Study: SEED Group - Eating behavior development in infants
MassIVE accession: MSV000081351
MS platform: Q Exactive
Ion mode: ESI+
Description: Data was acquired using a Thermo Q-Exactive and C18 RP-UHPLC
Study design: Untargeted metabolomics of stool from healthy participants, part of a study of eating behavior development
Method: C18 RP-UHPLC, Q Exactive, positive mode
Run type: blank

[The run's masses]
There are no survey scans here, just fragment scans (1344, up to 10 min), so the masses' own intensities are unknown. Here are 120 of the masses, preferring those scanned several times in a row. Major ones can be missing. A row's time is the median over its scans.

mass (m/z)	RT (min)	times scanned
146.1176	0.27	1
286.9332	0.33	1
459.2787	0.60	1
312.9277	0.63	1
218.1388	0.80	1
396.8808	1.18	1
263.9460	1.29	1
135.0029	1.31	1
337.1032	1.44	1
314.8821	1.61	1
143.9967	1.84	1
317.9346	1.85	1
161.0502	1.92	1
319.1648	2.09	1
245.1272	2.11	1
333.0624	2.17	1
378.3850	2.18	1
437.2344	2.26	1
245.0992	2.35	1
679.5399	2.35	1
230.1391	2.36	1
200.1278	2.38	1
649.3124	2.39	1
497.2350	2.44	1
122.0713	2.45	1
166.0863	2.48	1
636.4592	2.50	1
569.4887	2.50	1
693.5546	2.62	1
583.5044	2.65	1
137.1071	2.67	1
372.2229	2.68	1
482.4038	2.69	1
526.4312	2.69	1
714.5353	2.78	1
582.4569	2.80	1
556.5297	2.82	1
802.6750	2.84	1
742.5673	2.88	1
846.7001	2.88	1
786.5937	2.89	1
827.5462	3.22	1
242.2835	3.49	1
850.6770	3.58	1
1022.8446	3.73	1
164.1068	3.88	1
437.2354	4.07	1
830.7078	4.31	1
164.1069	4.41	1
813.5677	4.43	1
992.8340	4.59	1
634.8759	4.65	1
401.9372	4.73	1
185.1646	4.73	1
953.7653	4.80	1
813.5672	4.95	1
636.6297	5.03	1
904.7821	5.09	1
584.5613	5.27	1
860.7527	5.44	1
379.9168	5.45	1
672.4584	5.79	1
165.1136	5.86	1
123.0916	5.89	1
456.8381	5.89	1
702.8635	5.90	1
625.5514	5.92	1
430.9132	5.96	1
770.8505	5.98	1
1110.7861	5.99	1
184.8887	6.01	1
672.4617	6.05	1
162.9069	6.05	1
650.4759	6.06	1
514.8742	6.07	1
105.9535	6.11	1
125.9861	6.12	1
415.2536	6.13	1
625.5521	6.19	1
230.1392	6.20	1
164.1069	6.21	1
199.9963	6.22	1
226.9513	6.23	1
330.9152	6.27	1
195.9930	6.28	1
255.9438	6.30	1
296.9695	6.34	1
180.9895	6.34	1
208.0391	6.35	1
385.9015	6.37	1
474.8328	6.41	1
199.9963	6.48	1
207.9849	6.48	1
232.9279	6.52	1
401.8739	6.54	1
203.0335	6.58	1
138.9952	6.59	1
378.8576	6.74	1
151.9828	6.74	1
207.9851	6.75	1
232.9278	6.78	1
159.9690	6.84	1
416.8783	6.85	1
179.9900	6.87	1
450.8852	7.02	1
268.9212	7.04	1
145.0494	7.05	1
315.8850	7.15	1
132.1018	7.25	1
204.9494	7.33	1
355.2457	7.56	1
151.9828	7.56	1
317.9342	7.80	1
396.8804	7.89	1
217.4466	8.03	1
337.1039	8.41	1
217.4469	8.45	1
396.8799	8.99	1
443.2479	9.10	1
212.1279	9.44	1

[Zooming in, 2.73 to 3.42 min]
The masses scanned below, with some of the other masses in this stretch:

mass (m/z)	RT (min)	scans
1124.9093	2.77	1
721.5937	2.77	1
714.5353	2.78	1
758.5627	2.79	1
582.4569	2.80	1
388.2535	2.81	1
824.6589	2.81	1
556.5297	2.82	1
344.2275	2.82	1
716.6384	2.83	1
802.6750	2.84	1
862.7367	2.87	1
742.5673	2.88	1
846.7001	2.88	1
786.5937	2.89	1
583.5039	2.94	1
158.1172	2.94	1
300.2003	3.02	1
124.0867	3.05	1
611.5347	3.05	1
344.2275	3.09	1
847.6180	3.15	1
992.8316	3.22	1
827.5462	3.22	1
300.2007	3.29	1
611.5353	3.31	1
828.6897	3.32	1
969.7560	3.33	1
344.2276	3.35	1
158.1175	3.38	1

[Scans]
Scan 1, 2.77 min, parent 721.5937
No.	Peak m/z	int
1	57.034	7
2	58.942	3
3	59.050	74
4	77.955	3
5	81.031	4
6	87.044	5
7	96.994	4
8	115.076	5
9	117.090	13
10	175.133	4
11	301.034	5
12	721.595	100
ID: Likely CCCCCCCCCCCCCCCCCC(=O)OCCOCCOCCOCCOC(=O)CCCCCCCCCCCCCCC or a close isomer (C42H82O7, [M+Na]+). Another ion of the same compound would help confirm this. (p = 0.73)

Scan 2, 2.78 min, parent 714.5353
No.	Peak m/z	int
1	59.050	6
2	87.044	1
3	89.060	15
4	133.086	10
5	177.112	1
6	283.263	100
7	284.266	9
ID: Tentatively CCCCCCCCCCCCCCCC(=O)OCCOCCOCCOCCOCCOCCOCCOCCOCCOCCO or a related isomer (C36H72O12, [M+NH4]+). (p = 0.63)

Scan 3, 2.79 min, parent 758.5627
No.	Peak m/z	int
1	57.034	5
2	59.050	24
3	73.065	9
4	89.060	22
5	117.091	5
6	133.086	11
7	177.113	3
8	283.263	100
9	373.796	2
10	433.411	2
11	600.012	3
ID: Likely formula C38H76O13 ([M+NH4]+, ion C38H80NO13+). (p = 0.90).
Chance of each structure for C38H76O13 [M+NH4]+: CCCCCCCCCCCCCCCC(=O)OCCOCCOCCOCCOCCOCCOCCOCCOCCOCCOCCO 0.62; none of these 0.38

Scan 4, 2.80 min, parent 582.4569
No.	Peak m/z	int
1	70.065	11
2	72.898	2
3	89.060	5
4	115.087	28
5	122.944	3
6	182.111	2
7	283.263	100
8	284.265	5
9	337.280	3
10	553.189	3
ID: Likely CCCCCCCCCCCCCCCC(=O)OCCOCCOCCOCCOCCOCCOCCO or a close isomer (C30H60O9, [M+NH4]+). (p = 0.71) Class: Fatty Acyls.

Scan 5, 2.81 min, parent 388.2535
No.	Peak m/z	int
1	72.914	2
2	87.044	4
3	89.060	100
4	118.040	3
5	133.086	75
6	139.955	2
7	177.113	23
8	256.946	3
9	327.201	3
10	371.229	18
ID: [M+NH4]+ of C16H34O9: Octaethylene glycol, OCCOCCOCCOCCOCCOCCOCCOCCO. (p = 0.90).
Chance of each structure for C16H34O9 [M+NH4]+: Octaethylene glycol, OCCOCCOCCOCCOCCOCCOCCOCCO 0.90; none of these 0.10

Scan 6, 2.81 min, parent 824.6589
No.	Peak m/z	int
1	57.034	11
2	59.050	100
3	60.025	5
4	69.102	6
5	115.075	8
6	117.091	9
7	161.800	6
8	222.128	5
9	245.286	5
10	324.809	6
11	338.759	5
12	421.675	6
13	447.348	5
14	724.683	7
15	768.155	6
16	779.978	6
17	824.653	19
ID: Small ions: 117.091 C6H13O2+, 115.075 C6H11O2+, 59.050 C3H7O+, 57.034 C3H5O+. Formula: undetermined. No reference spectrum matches.

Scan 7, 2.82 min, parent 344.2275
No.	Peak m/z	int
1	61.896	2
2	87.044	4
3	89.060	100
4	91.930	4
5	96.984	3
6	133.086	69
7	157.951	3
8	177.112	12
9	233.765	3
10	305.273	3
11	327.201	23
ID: [M+NH4]+ of C14H30O8: heptaethylene glycol, OCCOCCOCCOCCOCCOCCOCCO. (p = 0.95). Class: Organooxygen compounds.
Chance of each structure for C14H30O8 [M+NH4]+: heptaethylene glycol, OCCOCCOCCOCCOCCOCCOCCO 0.95; none of these 0.05

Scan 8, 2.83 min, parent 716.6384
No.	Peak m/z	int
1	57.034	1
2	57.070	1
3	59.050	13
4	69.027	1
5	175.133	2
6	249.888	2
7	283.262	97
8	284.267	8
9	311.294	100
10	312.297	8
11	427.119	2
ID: Elutes with scan 1, and the two masses fit one molecule, C42H82O7, as [M+Na]+ there and [M+NH4]+ here. Tentatively CCCCCCCCCCCCCCCCCC(=O)OCCOCCOCCOCCOC(=O)CCCCCCCCCCCCCCC or a related isomer (C42H82O7, [M+NH4]+). (p = 0.52). Class: Glycerolipids.
Chance of each structure for C42H82O7 [M+NH4]+: CCCCCCCCCCCCCCCCCC(=O)OCCOCCOCCOCCOC(=O)CCCCCCCCCCCCCCC 0.46; none of these 0.54

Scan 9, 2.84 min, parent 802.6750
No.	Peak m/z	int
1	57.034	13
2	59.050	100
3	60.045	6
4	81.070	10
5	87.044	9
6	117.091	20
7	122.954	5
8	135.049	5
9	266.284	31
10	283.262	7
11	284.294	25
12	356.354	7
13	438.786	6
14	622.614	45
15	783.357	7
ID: Precursor loses C6H12O6 to 622.614. Best ion formula, uncertain: C46H92NO9+. (p = 0.68)

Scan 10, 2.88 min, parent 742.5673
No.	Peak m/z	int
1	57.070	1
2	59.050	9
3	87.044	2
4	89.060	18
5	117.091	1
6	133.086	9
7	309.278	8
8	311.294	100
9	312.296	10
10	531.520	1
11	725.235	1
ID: Tentatively CCCCCCCCCCCCCCCCCC(=O)OCCOCCOCCOCCOCCOCCOCCOCCOCCOCCO or a related isomer (C38H76O12, [M+NH4]+). (p = 0.53) Class: Fatty Acyls.

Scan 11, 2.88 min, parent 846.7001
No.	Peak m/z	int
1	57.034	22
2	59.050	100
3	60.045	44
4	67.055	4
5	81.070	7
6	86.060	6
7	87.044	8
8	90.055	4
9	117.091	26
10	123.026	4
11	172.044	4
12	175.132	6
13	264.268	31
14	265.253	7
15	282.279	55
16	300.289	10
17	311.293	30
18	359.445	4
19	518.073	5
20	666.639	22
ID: Precursor loses C6H12O6 to 666.639. Small ions: 117.091 C6H13O2+, 87.044 C4H7O2+, 81.070 C6H9+, 60.045 C2H6NO+, 59.050 C3H7O+. Formula: undetermined. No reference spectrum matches.

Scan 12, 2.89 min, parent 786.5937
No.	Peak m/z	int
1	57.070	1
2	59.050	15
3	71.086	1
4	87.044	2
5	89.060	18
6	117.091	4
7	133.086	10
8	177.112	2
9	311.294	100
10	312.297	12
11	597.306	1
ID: Likely formula C40H80O13 ([M+NH4]+, ion C40H84NO13+). (p = 0.95). Class: Fatty Acyls.
Chance of each structure for C40H80O13 [M+NH4]+: CCCCCCCCCCCCCCCCCC(=O)OCCOCCOCCOCCOCCOCCOCCOCCOCCOCCOCCO 0.55; none of these 0.45

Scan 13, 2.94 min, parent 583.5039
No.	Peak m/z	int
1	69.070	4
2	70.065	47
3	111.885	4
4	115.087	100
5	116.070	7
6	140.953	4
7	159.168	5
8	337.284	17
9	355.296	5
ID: Composition C34H67N2O5+; not identified further. (p = 1.00) Class: Carboxylic acids and derivatives.

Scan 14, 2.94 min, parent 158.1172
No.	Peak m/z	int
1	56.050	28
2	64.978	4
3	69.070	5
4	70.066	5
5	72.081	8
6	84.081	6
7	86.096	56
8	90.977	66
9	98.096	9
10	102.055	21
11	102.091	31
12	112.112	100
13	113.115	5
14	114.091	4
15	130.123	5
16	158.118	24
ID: Likely formula C8H15NO2 ([M+H]+, ion C8H16NO2+). (p = 0.90). Class: Carboxylic acids and derivatives.
Chance of each structure for C8H15NO2 [M+H]+: 2-(ethenylamino)-4-methylpentanoic acid, C=CNC(CC(C)C)C(=O)O 0.07; 2-methyl-4-(2-methylpropyl)-1,3-oxazolidin-5-one, CC(C)CC1NC(C)OC1=O 0.07; none of these 0.86

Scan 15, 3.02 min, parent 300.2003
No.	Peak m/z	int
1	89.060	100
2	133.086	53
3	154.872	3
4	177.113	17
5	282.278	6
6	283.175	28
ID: [M+NH4]+ of C12H26O7: Hexaethylene glycol, OCCOCCOCCOCCOCCOCCO. (p = 0.94). Class: Organooxygen compounds.
Chance of each structure for C12H26O7 [M+NH4]+: Hexaethylene glycol, OCCOCCOCCOCCOCCOCCO 0.94; none of these 0.06

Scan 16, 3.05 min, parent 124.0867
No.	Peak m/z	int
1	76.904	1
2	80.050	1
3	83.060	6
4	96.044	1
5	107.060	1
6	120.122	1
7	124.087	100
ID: Composition C6H10N3+; not identified further. (p = 1.00) Class: Diazines.

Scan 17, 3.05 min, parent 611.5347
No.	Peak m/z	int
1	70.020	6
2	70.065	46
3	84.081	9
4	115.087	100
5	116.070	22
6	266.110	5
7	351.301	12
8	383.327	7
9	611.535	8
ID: Best ion formula, uncertain: C36H71N2O5+. (p = 0.69)

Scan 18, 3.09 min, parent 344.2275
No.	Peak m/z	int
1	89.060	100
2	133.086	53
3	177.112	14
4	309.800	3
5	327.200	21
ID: [M+NH4]+ of C14H30O8: heptaethylene glycol, OCCOCCOCCOCCOCCOCCOCCO. (p = 0.96). Class: Organooxygen compounds.
Chance of each structure for C14H30O8 [M+NH4]+: heptaethylene glycol, OCCOCCOCCOCCOCCOCCOCCO 0.96; none of these 0.04

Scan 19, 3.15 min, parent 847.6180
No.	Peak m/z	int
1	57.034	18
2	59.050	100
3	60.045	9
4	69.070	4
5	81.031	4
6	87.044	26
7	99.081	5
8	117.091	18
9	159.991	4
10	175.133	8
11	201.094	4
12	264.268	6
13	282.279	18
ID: Small ions: 117.091 C6H13O2+, 87.044 C4H7O2+, 59.050 C3H7O+, 57.034 C3H5O+. Formula: undetermined. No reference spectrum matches.

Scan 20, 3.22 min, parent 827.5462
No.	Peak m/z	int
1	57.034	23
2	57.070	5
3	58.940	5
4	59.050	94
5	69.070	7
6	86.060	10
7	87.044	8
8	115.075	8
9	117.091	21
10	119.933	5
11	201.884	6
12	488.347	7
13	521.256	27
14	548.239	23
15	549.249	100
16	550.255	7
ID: Small ions: 117.091 C6H13O2+, 115.075 C6H11O2+, 87.044 C4H7O2+, 86.060 C4H8NO+, 59.050 C3H7O+. Formula: undetermined. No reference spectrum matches.

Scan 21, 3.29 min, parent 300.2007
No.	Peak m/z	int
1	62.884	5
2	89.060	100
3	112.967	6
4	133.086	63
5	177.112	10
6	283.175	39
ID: [M+NH4]+ of C12H26O7: Hexaethylene glycol, OCCOCCOCCOCCOCCOCCO. (p = 0.94).
Chance of each structure for C12H26O7 [M+NH4]+: Hexaethylene glycol, OCCOCCOCCOCCOCCOCCO 0.94; none of these 0.06

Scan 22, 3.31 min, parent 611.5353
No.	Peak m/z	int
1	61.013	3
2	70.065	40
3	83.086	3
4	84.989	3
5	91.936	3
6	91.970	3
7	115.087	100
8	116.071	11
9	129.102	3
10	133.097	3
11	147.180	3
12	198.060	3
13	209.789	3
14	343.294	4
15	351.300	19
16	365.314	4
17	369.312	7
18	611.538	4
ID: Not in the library, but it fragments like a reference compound (CCCCCCCCCCCCCCC(=O)OC(CCCCCCC)CCCCCCC(=O)NC(CCCN)C(=O)O) offset by +14.0157 = +CH2. Formula C36H70N2O5, [M+H]+. The formula is firmer than the structure.

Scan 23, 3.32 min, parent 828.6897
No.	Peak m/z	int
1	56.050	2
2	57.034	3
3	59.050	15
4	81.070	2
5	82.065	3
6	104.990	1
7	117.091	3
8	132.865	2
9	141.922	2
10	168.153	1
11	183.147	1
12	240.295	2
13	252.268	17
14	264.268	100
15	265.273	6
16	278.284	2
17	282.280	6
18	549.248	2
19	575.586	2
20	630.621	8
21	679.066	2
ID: Lipid HexCer 42:1;O3 (C48H93NO9, [M+H]+); chains and positions are not fixed. (p = 0.95)

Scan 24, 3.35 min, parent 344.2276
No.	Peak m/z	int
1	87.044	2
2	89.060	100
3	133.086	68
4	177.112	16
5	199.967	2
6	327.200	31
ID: [M+NH4]+ of C14H30O8: heptaethylene glycol, OCCOCCOCCOCCOCCOCCOCCO. (p = 0.96). Class: Organooxygen compounds.
Chance of each structure for C14H30O8 [M+NH4]+: heptaethylene glycol, OCCOCCOCCOCCOCCOCCOCCO 0.96; none of these 0.04

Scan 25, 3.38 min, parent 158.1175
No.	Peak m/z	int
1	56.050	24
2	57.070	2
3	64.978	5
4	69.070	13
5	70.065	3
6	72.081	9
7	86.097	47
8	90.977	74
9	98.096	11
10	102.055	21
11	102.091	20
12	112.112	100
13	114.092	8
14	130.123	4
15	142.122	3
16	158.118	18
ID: Likely formula C8H15NO2 ([M+H]+, ion C8H16NO2+). (p = 0.90). Class: Carboxylic acids and derivatives.
Chance of each structure for C8H15NO2 [M+H]+: 2-(ethenylamino)-4-methylpentanoic acid, C=CNC(CC(C)C)C(=O)O 0.07; 2-methyl-4-(2-methylpropyl)-1,3-oxazolidin-5-one, CC(C)CC1NC(C)OC1=O 0.07; none of these 0.86

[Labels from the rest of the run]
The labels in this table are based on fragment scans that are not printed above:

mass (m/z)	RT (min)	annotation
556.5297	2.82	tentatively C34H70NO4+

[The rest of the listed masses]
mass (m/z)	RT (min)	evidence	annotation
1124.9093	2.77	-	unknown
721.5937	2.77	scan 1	likely CCCCCCCCCCCCCCCCCC(=O)OCCOCCOCCOCCOC(=O)CCCCCCCCCCCCCCC or an isomer, C42H82O7 [M+Na]+, usually a lab contaminant
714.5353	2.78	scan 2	tentatively CCCCCCCCCCCCCCCC(=O)OCCOCCOCCOCCOCCOCCOCCOCCOCCOCCO or an isomer, C36H72O12 [M+NH4]+, usually a lab contaminant
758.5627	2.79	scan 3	probably C38H76O13 [M+NH4]+
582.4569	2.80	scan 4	likely CCCCCCCCCCCCCCCC(=O)OCCOCCOCCOCCOCCOCCOCCO or an isomer, C30H60O9 [M+NH4]+, usually a lab contaminant
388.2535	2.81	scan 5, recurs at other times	Octaethylene glycol, C16H34O9 [M+NH4]+, usually a lab contaminant (perhaps background, or a peak's tail)
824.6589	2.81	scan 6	unknown
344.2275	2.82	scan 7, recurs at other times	heptaethylene glycol, C14H30O8 [M+NH4]+, usually a lab contaminant (perhaps background, or a peak's tail)
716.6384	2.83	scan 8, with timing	probably [M+NH4]+ of the molecule that gives 721.5937 (C42H82O7), usually a lab contaminant
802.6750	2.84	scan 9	tentatively C46H92NO9+
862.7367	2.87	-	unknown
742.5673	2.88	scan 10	tentatively CCCCCCCCCCCCCCCCCC(=O)OCCOCCOCCOCCOCCOCCOCCOCCOCCOCCO or an isomer, C38H76O12 [M+NH4]+, usually a lab contaminant
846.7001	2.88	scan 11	unknown
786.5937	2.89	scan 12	probably C40H80O13 [M+NH4]+
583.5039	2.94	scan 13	C34H67N2O5+
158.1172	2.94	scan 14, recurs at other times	probably C8H15NO2 [M+H]+ (perhaps background, or a peak's tail)
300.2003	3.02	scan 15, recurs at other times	Hexaethylene glycol, C12H26O7 [M+NH4]+, usually a lab contaminant (perhaps background, or a peak's tail)
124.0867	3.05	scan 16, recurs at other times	C6H10N3+ (perhaps background, or a peak's tail)
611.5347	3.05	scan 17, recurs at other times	tentatively C36H71N2O5+ (perhaps background, or a peak's tail)
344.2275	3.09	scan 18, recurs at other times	heptaethylene glycol, C14H30O8 [M+NH4]+, usually a lab contaminant (perhaps background, or a peak's tail)
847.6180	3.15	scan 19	unknown
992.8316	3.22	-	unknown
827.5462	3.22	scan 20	unknown
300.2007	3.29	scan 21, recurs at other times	Hexaethylene glycol, C12H26O7 [M+NH4]+, usually a lab contaminant (perhaps background, or a peak's tail)
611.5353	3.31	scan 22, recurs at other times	probably C36H70N2O5 [M+H]+ (perhaps background, or a peak's tail)
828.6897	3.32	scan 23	HexCer 42:1;O3, C48H93NO9 [M+H]+
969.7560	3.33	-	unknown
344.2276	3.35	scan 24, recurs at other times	heptaethylene glycol, C14H30O8 [M+NH4]+, usually a lab contaminant (perhaps background, or a peak's tail)
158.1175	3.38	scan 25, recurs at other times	probably C8H15NO2 [M+H]+ (perhaps background, or a peak's tail)

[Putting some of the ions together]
- At 2.77 min, 2 masses probably come from one molecule, likely CCCCCCCCCCCCCCCCCC(=O)OCCOCCOCCOCCOC(=O)CCCCCCCCCCCCCCC or an isomer (C42H82O7), usually a lab contaminant: 721.5937 [M+Na]+ and 716.6384 [M+NH4]+.